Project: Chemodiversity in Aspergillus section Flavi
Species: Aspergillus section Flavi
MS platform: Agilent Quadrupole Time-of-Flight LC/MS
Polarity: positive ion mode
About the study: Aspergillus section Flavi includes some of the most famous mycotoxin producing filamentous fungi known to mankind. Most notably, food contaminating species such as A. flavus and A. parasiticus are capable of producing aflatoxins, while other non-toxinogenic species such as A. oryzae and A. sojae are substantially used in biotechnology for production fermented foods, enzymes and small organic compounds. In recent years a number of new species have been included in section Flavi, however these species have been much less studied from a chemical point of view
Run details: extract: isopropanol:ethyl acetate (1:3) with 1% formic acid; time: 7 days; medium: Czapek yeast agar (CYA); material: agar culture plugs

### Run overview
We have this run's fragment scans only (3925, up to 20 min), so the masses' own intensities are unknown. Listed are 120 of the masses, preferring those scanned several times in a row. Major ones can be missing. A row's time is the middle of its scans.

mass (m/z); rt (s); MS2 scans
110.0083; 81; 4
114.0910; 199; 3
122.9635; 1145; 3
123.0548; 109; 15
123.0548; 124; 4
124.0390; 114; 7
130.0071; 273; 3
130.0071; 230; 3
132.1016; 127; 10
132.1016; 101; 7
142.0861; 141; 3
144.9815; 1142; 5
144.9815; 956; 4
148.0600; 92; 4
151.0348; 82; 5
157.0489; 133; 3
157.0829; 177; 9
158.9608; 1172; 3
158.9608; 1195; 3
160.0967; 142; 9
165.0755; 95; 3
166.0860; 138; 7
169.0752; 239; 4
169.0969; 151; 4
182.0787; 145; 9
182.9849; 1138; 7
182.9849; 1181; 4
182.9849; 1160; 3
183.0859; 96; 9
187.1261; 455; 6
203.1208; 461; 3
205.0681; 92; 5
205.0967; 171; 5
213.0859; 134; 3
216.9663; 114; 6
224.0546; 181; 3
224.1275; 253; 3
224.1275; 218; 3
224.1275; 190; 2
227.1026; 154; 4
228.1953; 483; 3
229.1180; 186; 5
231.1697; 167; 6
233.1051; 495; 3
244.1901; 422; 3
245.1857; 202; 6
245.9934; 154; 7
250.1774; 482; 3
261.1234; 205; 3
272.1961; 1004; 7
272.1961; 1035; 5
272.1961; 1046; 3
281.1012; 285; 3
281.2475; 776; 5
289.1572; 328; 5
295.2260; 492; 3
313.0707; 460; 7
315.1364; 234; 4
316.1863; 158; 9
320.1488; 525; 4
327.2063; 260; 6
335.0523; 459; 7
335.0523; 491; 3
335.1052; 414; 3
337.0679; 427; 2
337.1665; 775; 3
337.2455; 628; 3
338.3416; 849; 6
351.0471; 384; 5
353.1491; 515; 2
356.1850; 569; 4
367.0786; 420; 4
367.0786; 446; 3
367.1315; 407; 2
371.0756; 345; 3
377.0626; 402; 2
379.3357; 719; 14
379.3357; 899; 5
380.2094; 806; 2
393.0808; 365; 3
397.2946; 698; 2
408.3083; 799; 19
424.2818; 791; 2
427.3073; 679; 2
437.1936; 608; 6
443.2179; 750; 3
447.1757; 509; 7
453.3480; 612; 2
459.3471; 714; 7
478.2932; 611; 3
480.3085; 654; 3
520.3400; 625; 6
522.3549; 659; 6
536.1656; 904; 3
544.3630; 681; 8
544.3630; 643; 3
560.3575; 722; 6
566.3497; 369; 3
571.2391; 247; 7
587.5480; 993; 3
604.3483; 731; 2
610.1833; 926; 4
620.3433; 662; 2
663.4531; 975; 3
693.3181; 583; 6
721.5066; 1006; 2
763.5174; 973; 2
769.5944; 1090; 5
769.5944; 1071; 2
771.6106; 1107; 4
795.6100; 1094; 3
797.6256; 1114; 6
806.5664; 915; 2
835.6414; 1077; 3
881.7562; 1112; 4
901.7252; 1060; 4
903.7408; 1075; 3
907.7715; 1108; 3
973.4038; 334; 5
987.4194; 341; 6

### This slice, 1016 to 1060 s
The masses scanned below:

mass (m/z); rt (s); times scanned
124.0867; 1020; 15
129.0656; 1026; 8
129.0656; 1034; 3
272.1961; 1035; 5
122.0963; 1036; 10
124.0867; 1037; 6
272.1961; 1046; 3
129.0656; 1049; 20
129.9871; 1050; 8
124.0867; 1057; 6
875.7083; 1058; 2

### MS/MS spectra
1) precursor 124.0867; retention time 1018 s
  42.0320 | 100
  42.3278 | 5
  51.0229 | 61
Composition C6H10N3+; not identified further. A better scan would help confirm this. Some main peaks are unassigned, so the spectrum may be mixed.

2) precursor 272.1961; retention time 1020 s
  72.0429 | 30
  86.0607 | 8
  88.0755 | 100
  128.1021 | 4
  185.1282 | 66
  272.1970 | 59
Ion formula probably C13H26N3O3+. A better scan would help confirm this.
Assigned peaks: 272.1970 = C13H26N3O3+ precursor; 185.1282 = C9H17N2O2+; 88.0755 = C4H10NO+; 86.0607 = C4H8NO+

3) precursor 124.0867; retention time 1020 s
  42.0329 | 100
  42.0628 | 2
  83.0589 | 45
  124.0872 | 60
Composition C6H10N3+; not identified further. Likely class: Organonitrogen compounds. A better scan would help confirm this.
Assigned peaks: 124.0872 = C6H10N3+ precursor; 42.0329 = C2H4N+

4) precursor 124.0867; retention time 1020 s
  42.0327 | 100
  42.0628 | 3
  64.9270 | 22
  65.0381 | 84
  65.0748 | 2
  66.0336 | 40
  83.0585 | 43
Composition C6H10N3+; not identified further. A better scan would help confirm this.

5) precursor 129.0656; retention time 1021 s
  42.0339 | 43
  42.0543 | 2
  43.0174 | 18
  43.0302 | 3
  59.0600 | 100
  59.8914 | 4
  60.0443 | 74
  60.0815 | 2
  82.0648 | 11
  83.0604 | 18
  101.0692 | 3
Composition C5H9N2O2+; not identified further.
Assigned peaks: 83.0604 = C4H7N2+; 60.0443 = C2H6NO+; 59.0600 = C2H7N2+; 43.0174 = C2H3O+; 42.0339 = C2H4N+

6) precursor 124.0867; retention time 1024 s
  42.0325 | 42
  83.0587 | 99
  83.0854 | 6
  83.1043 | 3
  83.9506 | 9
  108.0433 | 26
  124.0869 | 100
Ion formula probably C6H10N3+.

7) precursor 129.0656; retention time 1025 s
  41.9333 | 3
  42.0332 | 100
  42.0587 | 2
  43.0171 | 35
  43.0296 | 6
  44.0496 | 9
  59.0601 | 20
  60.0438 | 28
Ion formula probably C5H9N2O2+.
Ranked candidates: CC(=O)NCC(N)C(=O)O as [M+H-H2O]+: 0.09; N-(2-oxoazetidin-3-yl)acetamide, CC(=O)NC1CNC1=O as [M+H]+: 0.04; none of these: 0.87
Assigned peaks: 60.0438 = C2H6NO+; 59.0601 = C2H7N2+; 44.0496 = C2H6N+; 43.0171 = C2H3O+; 42.0332 = C2H4N+

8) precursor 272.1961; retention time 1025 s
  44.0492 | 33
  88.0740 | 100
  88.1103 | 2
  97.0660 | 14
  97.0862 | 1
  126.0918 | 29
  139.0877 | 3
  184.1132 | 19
Ion formula probably C13H26N3O3+. A better scan would help confirm this. Some main peaks are unassigned, so the spectrum may be mixed.

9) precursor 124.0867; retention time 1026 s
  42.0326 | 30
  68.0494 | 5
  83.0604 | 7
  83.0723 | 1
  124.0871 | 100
[M+H]+ of C6H9N3: 3,3'-Iminobispropanenitrile, N#CCCNCCC#N.

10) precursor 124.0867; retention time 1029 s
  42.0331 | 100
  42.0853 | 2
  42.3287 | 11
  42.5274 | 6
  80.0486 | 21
Composition C6H10N3+; not identified further.
Assigned peaks: 80.0486 = C5H6N+; 42.0331 = C2H4N+

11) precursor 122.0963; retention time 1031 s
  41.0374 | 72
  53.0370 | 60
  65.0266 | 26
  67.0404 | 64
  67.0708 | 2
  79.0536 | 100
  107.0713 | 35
Composition C8H12N+; not identified further. A better scan would help confirm this.

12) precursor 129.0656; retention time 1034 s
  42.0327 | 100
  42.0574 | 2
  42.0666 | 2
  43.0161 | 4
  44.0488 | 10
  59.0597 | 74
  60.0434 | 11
Composition C5H9N2O2+; not identified further. A better scan would help confirm this.

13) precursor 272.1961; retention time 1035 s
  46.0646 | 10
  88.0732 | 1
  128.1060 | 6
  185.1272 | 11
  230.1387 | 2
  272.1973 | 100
Ion formula probably C13H26N3O3+. A better scan would help confirm this.
Assigned peaks: 272.1973 = C13H26N3O3+ precursor; 185.1272 = C9H17N2O2+; 128.1060 = C7H14NO+; 46.0646 = C2H8N+

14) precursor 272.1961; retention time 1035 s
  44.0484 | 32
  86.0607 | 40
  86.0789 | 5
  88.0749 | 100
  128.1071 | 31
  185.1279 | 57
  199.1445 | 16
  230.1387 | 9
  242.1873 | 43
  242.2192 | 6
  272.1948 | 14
Ion C13H26N3O3+, likely [M+H]+ of C13H25N3O3; structure open. A better scan would help confirm this.
Assigned peaks: 272.1948 = C13H26N3O3+ precursor; 199.1445 = C10H19N2O2+; 185.1279 = C9H17N2O2+; 128.1071 = C7H14NO+; 88.0749 = C4H10NO+; 86.0607 = C4H8NO+; 44.0484 = C2H6N+

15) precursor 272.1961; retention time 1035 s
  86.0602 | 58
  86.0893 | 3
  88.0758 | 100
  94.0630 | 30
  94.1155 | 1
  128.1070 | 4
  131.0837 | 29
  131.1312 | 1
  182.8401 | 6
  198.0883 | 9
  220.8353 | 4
Ion C13H26N3O3+, likely [M+H]+ of C13H25N3O3; structure open. A better scan would help confirm this.
Assigned peaks: 88.0758 = C4H10NO+; 86.0602 = C4H8NO+

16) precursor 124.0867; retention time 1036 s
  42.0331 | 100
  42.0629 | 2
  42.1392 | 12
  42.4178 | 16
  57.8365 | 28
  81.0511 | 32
Ion C6H10N3+, likely [M+H]+ of C6H9N3; structure open.
Ranked candidates for C6H9N3 [M+H]+: benzene-1,3,5-triamine, Nc1cc(N)cc(N)c1: 0.34; benzene-1,2,4-triamine, Nc1ccc(N)c(N)c1: 0.07; 2-amino-4,6-dimethylpyrimidine, Cc1cc(C)nc(N)n1: 0.04; none of these: 0.55
Assigned peaks: 42.0331 = C2H4N+

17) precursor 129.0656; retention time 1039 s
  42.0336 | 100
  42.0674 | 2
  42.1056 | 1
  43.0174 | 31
Ion formula probably C5H9N2O2+.
Assigned peaks: 43.0174 = C2H3O+; 42.0336 = C2H4N+

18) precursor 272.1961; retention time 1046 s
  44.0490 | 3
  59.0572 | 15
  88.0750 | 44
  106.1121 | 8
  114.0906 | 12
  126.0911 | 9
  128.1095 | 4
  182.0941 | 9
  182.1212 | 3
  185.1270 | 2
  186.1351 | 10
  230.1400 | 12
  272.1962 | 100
Low-mass fragments fit 126.0911 C7H12NO+, 114.0906 C6H12NO+, 88.0750 C4H10NO+, 44.0490 C2H6N+. No confident formula. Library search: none.

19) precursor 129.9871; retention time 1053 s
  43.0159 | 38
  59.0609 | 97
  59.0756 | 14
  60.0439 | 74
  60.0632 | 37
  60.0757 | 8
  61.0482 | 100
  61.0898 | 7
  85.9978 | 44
Precursor loses CO2 to 85.9978. No confident formula. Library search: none.

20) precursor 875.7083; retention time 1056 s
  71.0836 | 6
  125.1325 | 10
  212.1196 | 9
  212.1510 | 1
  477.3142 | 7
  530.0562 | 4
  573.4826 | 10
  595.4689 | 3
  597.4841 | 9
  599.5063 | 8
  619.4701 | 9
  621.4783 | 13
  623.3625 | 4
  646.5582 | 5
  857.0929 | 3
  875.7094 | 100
Ion formula probably C55H96NaO6+.

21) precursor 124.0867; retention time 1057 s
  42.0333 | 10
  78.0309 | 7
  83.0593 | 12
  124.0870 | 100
Ion formula probably C6H10N3+.
Assigned peaks: 124.0870 = C6H10N3+ precursor; 83.0593 = C4H7N2+; 42.0333 = C2H4N+

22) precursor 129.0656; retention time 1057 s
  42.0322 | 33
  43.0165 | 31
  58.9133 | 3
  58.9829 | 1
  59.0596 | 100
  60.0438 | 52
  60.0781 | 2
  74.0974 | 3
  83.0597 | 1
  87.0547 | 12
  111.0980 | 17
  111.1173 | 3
Ion C5H9N2O2+, likely [M+H]+ of C5H8N2O2; structure open. A better scan would help confirm this.
Assigned peaks: 87.0547 = C3H7N2O+; 60.0438 = C2H6NO+; 59.0596 = C2H7N2+

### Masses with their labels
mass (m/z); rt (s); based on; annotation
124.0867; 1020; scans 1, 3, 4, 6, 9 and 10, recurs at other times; likely 3,3'-Iminobispropanenitrile, C6H9N3 [M+H]+ (perhaps background, or a peak's tail)
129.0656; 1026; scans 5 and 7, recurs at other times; C5H9N2O2+ (perhaps background, or a peak's tail)
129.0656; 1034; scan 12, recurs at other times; probably C5H9N2O2+ (perhaps background, or a peak's tail)
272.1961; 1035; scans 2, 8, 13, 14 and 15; probably C13H25N3O3 [M+H]+
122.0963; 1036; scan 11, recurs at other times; probably C8H12N+ (perhaps background, or a peak's tail)
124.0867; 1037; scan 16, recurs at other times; probably C6H9N3 [M+H]+ (perhaps background, or a peak's tail)
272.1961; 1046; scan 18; unknown
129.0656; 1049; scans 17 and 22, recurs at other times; probably C5H8N2O2 [M+H]+ (perhaps background, or a peak's tail)
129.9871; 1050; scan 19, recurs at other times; unknown (perhaps background, or a peak's tail)
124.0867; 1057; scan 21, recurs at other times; tentatively C6H10N3+ (perhaps background, or a peak's tail)
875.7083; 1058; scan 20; tentatively C55H96NaO6+